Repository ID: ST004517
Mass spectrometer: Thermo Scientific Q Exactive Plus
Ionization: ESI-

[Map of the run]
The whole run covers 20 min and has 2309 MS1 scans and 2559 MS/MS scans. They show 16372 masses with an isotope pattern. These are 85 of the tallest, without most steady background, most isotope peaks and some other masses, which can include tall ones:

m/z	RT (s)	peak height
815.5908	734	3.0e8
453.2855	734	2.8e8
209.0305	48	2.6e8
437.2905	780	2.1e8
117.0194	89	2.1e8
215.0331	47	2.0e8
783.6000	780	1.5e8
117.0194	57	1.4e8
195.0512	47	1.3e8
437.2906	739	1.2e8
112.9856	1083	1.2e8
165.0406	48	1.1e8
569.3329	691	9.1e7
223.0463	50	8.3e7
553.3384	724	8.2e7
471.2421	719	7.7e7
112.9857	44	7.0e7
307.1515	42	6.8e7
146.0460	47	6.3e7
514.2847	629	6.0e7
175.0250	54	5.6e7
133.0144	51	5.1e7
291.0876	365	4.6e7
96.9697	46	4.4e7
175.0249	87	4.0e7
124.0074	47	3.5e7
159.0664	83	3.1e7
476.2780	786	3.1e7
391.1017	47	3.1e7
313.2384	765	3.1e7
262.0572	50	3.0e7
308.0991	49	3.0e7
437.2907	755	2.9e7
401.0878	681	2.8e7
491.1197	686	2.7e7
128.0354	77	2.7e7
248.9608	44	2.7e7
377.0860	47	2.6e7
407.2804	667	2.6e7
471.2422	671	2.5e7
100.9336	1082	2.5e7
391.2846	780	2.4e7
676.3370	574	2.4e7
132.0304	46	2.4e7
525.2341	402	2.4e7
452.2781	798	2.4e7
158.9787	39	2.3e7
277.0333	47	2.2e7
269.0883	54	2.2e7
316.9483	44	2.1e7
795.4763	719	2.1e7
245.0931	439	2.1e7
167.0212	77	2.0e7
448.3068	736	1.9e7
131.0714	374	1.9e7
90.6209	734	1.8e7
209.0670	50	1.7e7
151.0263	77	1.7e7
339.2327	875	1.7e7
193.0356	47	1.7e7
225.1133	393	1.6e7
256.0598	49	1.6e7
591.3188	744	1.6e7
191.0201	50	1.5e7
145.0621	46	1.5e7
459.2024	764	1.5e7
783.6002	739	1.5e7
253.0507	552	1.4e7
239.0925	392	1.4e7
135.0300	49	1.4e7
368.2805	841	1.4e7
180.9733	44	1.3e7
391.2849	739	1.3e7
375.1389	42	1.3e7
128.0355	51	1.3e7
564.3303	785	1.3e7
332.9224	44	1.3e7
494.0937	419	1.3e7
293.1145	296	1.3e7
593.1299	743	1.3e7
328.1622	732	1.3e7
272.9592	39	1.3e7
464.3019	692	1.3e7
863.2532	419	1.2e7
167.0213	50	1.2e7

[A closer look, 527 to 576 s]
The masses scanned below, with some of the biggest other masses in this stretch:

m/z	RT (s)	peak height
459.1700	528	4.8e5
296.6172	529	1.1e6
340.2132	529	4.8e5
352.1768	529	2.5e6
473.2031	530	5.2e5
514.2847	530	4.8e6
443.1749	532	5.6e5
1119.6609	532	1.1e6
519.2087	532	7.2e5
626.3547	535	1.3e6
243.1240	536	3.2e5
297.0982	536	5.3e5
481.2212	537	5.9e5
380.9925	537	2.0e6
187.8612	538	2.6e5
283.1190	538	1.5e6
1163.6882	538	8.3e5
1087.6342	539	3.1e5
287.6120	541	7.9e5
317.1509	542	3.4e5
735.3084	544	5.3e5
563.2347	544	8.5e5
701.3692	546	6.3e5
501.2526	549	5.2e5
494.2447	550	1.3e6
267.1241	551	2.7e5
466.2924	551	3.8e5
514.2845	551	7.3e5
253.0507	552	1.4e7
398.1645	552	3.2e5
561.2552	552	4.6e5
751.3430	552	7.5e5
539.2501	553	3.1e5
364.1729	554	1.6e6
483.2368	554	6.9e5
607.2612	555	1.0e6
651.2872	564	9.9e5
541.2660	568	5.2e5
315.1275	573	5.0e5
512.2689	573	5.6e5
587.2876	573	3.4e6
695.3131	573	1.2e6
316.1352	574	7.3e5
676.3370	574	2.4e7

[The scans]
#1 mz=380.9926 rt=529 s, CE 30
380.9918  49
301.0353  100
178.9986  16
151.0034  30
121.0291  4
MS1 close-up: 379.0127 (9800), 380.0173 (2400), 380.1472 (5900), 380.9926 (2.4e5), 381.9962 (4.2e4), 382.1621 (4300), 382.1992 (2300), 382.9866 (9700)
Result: [M-H]- of C15H10O10S; a weak lead is quercetin 3'-sulfate, O=c1c(O)c(-c2ccc(O)c(OS(=O)(=O)O)c2)oc2cc(O)cc(O)c12 or something close to it. Class: Flavonoids.
Fragment ions: 380.9918: C15H9O10S- (precursor); 301.0353: C15H9O7-

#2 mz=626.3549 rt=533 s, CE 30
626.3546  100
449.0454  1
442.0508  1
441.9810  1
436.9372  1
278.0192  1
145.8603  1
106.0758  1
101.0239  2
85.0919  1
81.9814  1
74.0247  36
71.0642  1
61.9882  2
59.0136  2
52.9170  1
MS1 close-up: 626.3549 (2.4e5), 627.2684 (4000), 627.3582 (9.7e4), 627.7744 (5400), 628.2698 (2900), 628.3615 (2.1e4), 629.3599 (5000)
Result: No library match. Ranked ion formulas (unconfirmed): C32H52NO11- 0.86. Top candidate: [M-H]- of C32H53NO11. If C32H52NO11-: fragment formulas: 101.0239 C4H5O3-, 74.0247 C2H4NO2-, 59.0136 C2H3O2-.

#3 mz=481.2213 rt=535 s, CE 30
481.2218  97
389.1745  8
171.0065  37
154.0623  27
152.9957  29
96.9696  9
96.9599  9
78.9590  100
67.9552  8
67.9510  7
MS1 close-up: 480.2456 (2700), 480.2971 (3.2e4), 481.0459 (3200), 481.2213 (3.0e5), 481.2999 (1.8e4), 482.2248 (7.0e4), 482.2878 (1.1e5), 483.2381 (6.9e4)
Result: Ion C21H38O10P-, likely [M-H]- of C21H39O10P; structure open.
Fragment ions: 481.2218: C21H38O10P- (precursor); 171.0065: C3H8O6P-; 152.9957: C3H6O5P-; 96.9696: H2O4P-; 78.9590: O3P-

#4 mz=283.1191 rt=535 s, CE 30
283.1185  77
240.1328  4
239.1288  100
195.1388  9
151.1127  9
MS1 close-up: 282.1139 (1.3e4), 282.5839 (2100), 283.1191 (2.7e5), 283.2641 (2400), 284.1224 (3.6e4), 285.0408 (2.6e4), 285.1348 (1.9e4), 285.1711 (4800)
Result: Ion C14H19O6-, likely [M-H]- of C14H20O6; structure open.
Ranked candidates for C14H20O6 [M-H]-: Cc1c(CCCC(C)O)oc(CCC(=O)O)c1C(=O)O (0.19); CC1OC1C1(C(=O)O)CCCCC1(C(=O)O)C1OC1C (0.05); something else (0.76)
Fragment ions: 283.1185: C14H19O6- (precursor); 239.1288: C13H19O4-; 195.1388: C12H19O2-; 151.1127: C10H15O-

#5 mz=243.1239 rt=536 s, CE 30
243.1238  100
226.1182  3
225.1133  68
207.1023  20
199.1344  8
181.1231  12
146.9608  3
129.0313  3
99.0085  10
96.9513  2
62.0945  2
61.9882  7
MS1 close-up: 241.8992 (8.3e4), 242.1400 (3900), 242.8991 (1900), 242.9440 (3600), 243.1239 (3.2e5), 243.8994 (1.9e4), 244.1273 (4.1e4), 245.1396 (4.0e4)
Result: Ion formula C12H19O5-; adduct and structure open.
Fragment ions: 243.1238: C12H19O5- (precursor); 225.1133: C12H17O4-; 207.1023: C12H15O3-; 199.1344: C11H19O3-; 181.1231: C11H17O2-; 99.0085: C4H3O3-

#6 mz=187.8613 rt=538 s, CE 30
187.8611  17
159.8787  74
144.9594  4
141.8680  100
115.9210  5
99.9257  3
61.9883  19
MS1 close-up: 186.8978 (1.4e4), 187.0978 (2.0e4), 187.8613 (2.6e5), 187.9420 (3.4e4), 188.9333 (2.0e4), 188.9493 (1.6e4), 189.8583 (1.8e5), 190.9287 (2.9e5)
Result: Likely inorganic or metal-containing ion.

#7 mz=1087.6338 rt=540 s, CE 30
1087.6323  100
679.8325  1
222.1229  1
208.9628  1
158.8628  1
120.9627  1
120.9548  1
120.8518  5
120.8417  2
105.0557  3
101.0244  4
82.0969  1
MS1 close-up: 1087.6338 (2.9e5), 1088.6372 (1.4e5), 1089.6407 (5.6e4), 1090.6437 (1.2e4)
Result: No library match. Formula: undetermined.

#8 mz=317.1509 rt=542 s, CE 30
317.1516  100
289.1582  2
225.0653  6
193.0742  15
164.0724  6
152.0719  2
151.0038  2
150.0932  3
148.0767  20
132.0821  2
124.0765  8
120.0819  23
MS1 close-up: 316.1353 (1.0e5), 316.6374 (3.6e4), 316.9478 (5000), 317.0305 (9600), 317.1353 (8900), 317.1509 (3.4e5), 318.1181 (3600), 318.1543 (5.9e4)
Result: Ion C17H21N2O4-, likely [M-H]- of C17H22N2O4; structure open.
Fragment ions: 317.1516: C17H21N2O4- (precursor); 193.0742: C10H11NO3-•; 164.0724: C9H10NO2-; 152.0719: C8H10NO2-; 150.0932: C9H12NO-; 148.0767: C9H10NO-; 132.0821: C9H10N-; 124.0765: C7H10NO-; 120.0819: C8H10N-

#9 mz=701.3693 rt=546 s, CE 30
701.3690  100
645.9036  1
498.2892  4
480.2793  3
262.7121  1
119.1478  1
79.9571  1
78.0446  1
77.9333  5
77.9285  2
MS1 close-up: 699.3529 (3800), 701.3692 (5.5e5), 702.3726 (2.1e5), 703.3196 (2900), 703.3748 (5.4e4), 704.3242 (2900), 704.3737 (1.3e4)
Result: Best ion formula, uncertain: C34H57N2O11S-.

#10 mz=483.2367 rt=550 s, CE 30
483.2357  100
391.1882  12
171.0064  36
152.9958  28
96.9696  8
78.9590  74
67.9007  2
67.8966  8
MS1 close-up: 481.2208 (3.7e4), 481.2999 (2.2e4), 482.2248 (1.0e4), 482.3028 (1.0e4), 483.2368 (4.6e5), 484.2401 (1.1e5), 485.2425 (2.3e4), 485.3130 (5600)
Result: Ion C21H40O10P-, likely [M-H]- of C21H41O10P; structure open.
Fragment ions: 483.2357: C21H40O10P- (precursor); 391.1882: C18H32O7P-; 171.0064: C3H8O6P-; 152.9958: C3H6O5P-; 96.9696: H2O4P-; 78.9590: O3P-

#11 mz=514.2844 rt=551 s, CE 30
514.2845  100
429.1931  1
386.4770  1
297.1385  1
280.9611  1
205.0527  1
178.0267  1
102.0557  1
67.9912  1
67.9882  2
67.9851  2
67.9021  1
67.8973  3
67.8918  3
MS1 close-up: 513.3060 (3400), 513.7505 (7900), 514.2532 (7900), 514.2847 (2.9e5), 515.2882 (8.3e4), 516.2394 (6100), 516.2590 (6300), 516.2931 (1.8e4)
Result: Best ion formula, uncertain: C26H44NO7S-. A better scan would help confirm this.

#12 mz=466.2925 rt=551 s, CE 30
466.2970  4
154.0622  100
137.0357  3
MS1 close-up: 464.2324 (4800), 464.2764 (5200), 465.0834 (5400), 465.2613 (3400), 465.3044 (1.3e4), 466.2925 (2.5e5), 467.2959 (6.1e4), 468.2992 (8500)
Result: Best ion formula, uncertain: C24H40N3O6-.
Fragment ions: 466.2970: C24H40N3O6- (precursor); 154.0622: C6H8N3O2-

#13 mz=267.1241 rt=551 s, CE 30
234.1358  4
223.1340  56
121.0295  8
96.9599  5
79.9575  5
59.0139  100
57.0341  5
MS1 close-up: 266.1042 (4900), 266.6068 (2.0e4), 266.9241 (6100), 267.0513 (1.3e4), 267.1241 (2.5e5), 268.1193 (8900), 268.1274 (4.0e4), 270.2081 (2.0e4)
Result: Ion C14H19O5-, likely [M-H]- of C14H20O5; structure open. A better scan would help confirm this.
Fragment ions: 223.1340: C13H19O3-; 121.0295: C7H5O2-; 59.0139: C2H3O2-; 57.0341: C3H5O-

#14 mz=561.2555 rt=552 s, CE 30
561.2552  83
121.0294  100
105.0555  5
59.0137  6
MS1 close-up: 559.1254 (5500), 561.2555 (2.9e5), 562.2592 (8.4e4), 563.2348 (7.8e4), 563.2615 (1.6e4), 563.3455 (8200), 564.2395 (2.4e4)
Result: Level 4: C26H41O13-.
Fragment ions: 561.2552: C26H41O13- (precursor); 121.0294: C7H5O2-; 105.0555: C4H9O3-; 59.0137: C2H3O2-

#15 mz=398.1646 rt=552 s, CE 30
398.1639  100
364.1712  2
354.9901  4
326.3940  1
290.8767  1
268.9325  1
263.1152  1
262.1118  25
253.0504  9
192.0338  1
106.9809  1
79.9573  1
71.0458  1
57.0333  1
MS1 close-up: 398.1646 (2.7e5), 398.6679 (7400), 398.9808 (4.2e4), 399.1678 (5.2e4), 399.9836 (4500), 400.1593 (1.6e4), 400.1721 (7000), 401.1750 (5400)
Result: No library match. Ranked ion formulas (unconfirmed): C19H28NO6S- 0.38.

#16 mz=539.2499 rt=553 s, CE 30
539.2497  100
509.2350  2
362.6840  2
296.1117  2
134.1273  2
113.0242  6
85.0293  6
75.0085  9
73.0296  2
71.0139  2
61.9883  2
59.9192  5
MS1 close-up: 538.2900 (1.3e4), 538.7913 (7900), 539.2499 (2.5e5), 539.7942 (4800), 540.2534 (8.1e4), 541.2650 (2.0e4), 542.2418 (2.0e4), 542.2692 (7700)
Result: Ion formula C27H39O11-; adduct and structure open.
Fragment ions: 539.2497: C27H39O11- (precursor); 113.0242: C5H5O3-; 85.0293: C4H5O2-; 75.0085: C2H3O3-; 73.0296: C3H5O2-; 71.0139: C3H3O2-

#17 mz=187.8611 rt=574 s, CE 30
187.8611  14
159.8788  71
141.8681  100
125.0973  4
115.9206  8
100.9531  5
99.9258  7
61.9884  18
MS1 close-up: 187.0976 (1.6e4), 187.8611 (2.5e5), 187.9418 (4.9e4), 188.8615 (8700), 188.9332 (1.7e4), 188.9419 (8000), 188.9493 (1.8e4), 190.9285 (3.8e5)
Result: Likely inorganic or metal-containing ion.

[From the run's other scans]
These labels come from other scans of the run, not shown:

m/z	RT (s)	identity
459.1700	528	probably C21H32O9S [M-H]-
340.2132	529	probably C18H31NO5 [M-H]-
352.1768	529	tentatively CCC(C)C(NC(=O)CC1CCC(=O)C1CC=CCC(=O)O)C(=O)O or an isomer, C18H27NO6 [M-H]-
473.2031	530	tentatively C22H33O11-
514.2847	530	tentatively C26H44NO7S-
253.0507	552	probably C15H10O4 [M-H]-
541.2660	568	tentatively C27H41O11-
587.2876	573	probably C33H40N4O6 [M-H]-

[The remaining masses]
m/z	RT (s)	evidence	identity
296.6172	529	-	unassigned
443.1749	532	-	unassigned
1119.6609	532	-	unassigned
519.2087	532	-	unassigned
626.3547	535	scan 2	unassigned
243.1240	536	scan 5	C12H19O5-
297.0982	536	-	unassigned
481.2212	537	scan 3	probably C21H39O10P [M-H]-
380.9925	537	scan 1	tentatively quercetin 3'-sulfate or an isomer, C15H10O10S [M-H]-
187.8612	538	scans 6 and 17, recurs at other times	probably an inorganic or metal-containing ion (perhaps background, or a peak's tail)
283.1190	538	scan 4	probably C14H20O6 [M-H]-
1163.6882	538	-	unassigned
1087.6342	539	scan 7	unassigned
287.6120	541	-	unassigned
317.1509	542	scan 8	probably C17H22N2O4 [M-H]-
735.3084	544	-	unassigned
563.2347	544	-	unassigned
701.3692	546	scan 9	tentatively C34H57N2O11S-
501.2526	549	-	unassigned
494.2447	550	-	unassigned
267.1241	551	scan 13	probably C14H20O5 [M-H]-
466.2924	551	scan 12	tentatively C24H40N3O6-
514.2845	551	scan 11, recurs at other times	tentatively C26H44NO7S- (perhaps background, or a peak's tail)
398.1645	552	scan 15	unassigned
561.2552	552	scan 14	C26H41O13-
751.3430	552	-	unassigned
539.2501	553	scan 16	C27H39O11-
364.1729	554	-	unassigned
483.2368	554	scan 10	probably C21H41O10P [M-H]-
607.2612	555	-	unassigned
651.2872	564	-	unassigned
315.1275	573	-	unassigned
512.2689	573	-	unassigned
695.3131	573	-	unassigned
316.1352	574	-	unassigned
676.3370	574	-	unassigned